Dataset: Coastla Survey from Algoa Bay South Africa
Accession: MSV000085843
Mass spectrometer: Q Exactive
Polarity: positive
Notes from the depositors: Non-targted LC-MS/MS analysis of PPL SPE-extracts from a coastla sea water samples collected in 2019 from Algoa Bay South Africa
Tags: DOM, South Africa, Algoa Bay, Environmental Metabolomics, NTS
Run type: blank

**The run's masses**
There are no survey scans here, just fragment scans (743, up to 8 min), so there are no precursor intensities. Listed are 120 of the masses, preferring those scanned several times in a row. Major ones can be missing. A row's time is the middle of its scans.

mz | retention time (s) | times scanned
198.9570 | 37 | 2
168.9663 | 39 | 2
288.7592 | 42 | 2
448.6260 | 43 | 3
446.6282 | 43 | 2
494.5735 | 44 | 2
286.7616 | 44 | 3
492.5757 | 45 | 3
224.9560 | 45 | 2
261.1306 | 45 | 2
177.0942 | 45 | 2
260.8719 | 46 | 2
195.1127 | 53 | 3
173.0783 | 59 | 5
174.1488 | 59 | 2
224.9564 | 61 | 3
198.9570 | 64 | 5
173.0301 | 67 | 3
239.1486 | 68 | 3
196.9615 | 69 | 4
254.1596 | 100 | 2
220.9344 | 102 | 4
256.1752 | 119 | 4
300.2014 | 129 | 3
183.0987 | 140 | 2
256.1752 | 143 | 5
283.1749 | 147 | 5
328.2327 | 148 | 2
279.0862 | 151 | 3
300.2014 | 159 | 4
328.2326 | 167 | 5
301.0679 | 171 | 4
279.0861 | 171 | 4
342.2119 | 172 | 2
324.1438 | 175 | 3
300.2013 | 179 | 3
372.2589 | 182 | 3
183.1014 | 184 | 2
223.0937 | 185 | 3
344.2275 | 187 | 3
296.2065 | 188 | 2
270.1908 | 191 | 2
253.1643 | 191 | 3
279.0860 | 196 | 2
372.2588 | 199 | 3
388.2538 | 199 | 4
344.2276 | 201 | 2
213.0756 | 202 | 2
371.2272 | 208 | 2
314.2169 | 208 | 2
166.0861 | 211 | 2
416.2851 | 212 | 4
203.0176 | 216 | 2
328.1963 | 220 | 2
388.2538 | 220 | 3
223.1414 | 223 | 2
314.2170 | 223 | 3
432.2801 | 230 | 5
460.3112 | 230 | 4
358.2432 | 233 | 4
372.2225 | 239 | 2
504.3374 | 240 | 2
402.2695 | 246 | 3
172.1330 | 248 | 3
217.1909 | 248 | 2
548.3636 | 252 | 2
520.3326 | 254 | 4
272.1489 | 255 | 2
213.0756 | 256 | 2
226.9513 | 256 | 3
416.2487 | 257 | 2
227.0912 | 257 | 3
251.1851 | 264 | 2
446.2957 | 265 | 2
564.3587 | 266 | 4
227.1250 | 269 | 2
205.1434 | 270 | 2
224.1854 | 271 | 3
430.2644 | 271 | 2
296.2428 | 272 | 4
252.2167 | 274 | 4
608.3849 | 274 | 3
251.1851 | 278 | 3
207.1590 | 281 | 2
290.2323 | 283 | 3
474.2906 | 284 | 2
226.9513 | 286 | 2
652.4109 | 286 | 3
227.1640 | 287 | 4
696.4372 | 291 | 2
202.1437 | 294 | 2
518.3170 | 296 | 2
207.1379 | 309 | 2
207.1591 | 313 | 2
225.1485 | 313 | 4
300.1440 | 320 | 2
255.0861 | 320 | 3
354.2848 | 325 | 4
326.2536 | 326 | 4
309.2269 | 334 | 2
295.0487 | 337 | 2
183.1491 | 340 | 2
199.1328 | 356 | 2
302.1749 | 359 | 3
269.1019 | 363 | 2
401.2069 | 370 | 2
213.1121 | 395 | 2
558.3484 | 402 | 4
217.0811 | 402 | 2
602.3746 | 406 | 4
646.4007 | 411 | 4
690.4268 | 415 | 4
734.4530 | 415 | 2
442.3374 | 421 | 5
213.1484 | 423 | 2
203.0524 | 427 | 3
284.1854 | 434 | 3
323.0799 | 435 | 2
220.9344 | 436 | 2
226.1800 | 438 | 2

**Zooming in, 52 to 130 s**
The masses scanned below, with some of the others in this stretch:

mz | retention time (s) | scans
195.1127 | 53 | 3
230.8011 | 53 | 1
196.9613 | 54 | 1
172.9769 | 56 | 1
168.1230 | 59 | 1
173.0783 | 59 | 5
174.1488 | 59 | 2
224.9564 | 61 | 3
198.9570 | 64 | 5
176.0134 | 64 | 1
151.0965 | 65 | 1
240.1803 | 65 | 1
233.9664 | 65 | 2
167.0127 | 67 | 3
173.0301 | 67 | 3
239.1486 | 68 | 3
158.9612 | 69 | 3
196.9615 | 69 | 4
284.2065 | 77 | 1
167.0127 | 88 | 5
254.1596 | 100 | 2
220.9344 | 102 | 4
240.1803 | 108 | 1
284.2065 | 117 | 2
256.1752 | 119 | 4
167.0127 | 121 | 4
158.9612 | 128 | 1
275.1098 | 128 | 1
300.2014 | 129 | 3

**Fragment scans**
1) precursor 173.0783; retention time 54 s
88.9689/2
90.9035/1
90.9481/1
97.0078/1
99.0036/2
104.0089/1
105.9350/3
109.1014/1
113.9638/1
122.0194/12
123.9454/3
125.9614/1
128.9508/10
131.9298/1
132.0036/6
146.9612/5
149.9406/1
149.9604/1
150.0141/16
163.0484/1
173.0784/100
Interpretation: Best ion formula, uncertain: C6H14NaO4+. This spectrum alone may not be enough to confirm it.

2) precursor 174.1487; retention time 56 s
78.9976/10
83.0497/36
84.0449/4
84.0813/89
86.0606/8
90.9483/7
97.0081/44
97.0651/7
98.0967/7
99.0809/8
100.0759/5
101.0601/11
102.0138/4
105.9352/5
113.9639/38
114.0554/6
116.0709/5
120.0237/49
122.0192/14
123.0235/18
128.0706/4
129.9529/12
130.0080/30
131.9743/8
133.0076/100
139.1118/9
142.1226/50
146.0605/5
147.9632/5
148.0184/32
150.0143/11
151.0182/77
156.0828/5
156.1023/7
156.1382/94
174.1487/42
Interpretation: Composition C9H20NO2+; not identified further. A better scan would help confirm this.

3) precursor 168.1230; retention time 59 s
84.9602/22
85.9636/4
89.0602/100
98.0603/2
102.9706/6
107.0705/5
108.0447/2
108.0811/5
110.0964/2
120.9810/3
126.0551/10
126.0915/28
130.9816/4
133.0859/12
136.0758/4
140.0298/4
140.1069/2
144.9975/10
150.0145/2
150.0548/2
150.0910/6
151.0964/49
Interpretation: Likely Triethylene glycol, OCCOCCOCCO (C6H14O4, [M+NH4]+). Likely class: Organooxygen compounds.
Peak assignments:
  m/z 151.0964 C6H15O4+ (NH3 lost)
  m/z 133.0859 C6H13O3+ (H2O + NH3 lost)
  m/z 107.0705 C4H11O3+ from *OCCOCCO
  m/z 89.0602 C4H9O2+ from *CCOCCO
Candidates for C6H14O4 [M+NH4]+, with the chance of each:
  Triethylene glycol, OCCOCCOCCO 0.79
  not listed 0.21

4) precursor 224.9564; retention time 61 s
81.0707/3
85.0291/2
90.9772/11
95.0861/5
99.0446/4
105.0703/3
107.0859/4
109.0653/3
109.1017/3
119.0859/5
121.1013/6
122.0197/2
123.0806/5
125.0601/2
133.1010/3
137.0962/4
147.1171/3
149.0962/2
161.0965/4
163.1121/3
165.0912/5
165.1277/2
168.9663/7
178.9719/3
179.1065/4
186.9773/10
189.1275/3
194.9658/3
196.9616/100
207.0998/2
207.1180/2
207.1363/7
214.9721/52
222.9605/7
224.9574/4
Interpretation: Reads as inorganic or metal-containing ion.

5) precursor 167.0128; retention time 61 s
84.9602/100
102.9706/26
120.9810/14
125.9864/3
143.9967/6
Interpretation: Reads as inorganic or metal-containing ion.

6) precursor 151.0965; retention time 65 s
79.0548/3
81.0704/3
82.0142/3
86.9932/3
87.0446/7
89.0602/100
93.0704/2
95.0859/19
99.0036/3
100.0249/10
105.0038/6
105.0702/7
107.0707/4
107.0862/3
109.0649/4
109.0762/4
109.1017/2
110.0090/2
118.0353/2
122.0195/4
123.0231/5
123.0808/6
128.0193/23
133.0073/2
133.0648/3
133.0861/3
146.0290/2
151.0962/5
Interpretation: Likely Triethylene glycol, OCCOCCOCCO (C6H14O4, [M+H]+). Likely class: Organooxygen compounds.
Peak assignments:
  m/z 151.0962 C6H15O4+ (precursor)
  m/z 89.0602 C4H9O2+ from *CCOCCO
  m/z 87.0446 C4H7O2+
Candidates for C6H14O4 [M+H]+, with the chance of each:
  Triethylene glycol, OCCOCCOCCO 0.80
  not listed 0.20

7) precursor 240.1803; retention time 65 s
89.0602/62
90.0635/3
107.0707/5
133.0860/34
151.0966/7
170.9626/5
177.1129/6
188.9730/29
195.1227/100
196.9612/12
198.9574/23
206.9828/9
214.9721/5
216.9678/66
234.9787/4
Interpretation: [M+NH4]+ of C10H22O5; best candidate, uncertain: 3,6,9,12-Tetraoxatetradecan-1-ol, CCOCCOCCOCCOCCO. Much of the strong signal is not assigned to this ion.

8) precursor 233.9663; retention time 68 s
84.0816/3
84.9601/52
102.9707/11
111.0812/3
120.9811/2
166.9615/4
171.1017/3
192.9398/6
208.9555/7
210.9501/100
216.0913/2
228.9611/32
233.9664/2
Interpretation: Reads as inorganic or metal-containing ion.

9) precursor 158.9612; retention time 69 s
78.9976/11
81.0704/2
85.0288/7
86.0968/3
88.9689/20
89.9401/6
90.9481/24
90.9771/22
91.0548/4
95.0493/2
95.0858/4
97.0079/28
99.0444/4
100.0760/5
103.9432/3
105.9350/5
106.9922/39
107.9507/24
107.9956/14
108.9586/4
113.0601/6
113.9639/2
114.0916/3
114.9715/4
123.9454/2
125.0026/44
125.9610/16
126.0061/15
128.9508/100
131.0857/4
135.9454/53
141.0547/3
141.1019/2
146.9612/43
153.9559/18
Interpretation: Reads as iron adduct ion (FeC3H5NO3+).

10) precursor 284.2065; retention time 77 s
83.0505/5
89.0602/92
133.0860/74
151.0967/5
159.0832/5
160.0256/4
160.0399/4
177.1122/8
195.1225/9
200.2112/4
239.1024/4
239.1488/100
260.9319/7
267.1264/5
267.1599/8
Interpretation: [M+NH4]+ of C12H26O6; best candidate, uncertain: 3,6,9,12,15-Pentaoxaheptadecan-1-ol, CCOCCOCCOCCOCCOCCO. Likely class: Organooxygen compounds.
Peak assignments:
  m/z 239.1488 C10H23O6+ (C2H7N lost)
  m/z 195.1225 C8H19O5+ (C4H11NO lost)
  m/z 151.0967 C6H15O4+ (C6H15NO2 lost)
  m/z 133.0860 C6H13O3+
  m/z 89.0602 C4H9O2+
Candidates for C12H26O6 [M+NH4]+, with the chance of each:
  3,6,9,12,15-Pentaoxaheptadecan-1-ol, CCOCCOCCOCCOCCOCCO 0.54
  not listed 0.46

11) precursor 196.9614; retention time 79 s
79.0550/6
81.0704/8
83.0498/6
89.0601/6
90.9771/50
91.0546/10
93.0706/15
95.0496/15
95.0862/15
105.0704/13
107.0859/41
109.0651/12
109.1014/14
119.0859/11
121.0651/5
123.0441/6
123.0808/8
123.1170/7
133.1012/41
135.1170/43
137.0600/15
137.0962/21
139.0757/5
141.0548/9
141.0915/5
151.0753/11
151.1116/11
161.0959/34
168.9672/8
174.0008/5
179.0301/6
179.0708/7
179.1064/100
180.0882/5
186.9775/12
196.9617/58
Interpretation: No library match. No confident formula.

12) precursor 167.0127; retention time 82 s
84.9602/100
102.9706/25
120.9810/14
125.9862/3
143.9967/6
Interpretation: Reads as inorganic or metal-containing ion.

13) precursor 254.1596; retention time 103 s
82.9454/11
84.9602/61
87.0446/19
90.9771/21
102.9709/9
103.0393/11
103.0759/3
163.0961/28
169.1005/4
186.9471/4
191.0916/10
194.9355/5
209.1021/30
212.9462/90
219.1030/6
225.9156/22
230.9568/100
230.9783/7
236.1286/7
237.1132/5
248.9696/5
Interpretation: Best ion formula, uncertain: C10H24NO6+. This spectrum alone may not be enough to confirm it. Much of the strong signal is not assigned to this ion.

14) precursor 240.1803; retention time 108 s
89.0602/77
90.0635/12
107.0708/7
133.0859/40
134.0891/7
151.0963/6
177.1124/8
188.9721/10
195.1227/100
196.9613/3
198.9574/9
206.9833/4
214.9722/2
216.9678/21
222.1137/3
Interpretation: [M+NH4]+ of C10H22O5; best candidate, uncertain: 3,6,9,12-Tetraoxatetradecan-1-ol, CCOCCOCCOCCOCCO.
Peak assignments:
  m/z 195.1227 C8H19O5+ (C2H7N lost)
  m/z 177.1124 C8H17O4+
  m/z 151.0963 C6H15O4+ (C4H11NO lost)
  m/z 107.0708 C4H11O3+ (C6H15NO2 lost)
  m/z 89.0602 C4H9O2+
Candidates for C10H22O5 [M+NH4]+, with the chance of each:
  3,6,9,12-Tetraoxatetradecan-1-ol, CCOCCOCCOCCOCCO 0.61
  2-[2-[2-(1-ethoxyethoxy)ethoxy]ethoxy]ethanol, CCOC(C)OCCOCCOCCO 0.03
  not listed 0.36

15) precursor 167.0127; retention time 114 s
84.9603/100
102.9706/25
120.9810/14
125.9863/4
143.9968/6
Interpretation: Reads as inorganic or metal-containing ion.

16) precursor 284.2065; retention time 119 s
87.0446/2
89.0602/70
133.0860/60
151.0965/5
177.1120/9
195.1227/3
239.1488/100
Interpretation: [M+NH4]+ of C12H26O6; best candidate, uncertain: 3,6,9,12,15-Pentaoxaheptadecan-1-ol, CCOCCOCCOCCOCCOCCO. Likely class: Organooxygen compounds.
Peak assignments:
  m/z 239.1488 C10H23O6+ (C2H7N lost)
  m/z 151.0965 C6H15O4+ (C6H15NO2 lost)
  m/z 133.0860 C6H13O3+
  m/z 89.0602 C4H9O2+
Candidates for C12H26O6 [M+NH4]+, with the chance of each:
  3,6,9,12,15-Pentaoxaheptadecan-1-ol, CCOCCOCCOCCOCCOCCO 0.55
  not listed 0.45

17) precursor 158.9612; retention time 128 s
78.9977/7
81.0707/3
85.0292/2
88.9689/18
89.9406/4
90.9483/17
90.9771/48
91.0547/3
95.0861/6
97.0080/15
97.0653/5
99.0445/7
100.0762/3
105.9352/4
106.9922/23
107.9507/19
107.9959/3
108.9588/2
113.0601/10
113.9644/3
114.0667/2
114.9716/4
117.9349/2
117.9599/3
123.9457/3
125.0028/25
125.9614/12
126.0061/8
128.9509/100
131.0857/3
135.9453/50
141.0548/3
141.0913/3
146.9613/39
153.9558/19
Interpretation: Reads as inorganic or metal-containing ion.

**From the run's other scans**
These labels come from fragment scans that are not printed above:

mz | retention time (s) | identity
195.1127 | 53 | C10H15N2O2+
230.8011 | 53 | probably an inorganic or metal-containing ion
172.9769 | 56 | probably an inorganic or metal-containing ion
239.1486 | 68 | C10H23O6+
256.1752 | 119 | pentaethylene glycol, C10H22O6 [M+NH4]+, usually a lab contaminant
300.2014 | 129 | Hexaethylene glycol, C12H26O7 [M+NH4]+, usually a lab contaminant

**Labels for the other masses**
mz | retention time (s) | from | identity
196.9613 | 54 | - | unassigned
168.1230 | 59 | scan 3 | likely Triethylene glycol, C6H14O4 [M+NH4]+, usually a lab contaminant
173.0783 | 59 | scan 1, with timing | probably [M+Na]+ of the molecule that gives 168.1230 (likely Triethylene glycol), usually a lab contaminant
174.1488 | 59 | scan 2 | probably C9H20NO2+
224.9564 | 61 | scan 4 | probably an inorganic or metal-containing ion
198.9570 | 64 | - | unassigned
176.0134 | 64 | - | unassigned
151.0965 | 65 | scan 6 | likely Triethylene glycol, C6H14O4 [M+H]+, usually a lab contaminant
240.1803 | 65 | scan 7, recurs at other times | tentatively 3,6,9,12-Tetraoxatetradecan-1-ol, C10H22O5 [M+NH4]+ (the spectrum may be mixed), usually a lab contaminant (perhaps background, or a peak's tail)
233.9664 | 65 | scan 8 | probably an inorganic or metal-containing ion
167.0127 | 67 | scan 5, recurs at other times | probably an inorganic or metal-containing ion (perhaps background, or a peak's tail)
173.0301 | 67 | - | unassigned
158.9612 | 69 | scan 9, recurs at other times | probably an iron adduct ion (perhaps background, or a peak's tail)
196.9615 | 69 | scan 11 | unassigned
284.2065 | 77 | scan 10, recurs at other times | tentatively 3,6,9,12,15-Pentaoxaheptadecan-1-ol, C12H26O6 [M+NH4]+, usually a lab contaminant (perhaps background, or a peak's tail)
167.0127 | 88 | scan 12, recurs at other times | probably an inorganic or metal-containing ion (perhaps background, or a peak's tail)
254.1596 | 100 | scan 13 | tentatively C10H24NO6+ (the spectrum may be mixed)
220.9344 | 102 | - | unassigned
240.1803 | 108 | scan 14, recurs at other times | tentatively 3,6,9,12-Tetraoxatetradecan-1-ol, C10H22O5 [M+NH4]+, usually a lab contaminant (perhaps background, or a peak's tail)
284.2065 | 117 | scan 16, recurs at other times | tentatively 3,6,9,12,15-Pentaoxaheptadecan-1-ol, C12H26O6 [M+NH4]+, usually a lab contaminant (perhaps background, or a peak's tail)
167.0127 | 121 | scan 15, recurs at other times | probably an inorganic or metal-containing ion (perhaps background, or a peak's tail)
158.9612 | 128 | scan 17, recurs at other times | probably an inorganic or metal-containing ion (perhaps background, or a peak's tail)
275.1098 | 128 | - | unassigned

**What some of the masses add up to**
- At 59 s, 2 masses probably come from one molecule, likely Triethylene glycol (C6H14O4), usually a lab contaminant: 168.1230 [M+NH4]+ and 173.0783 [M+Na]+.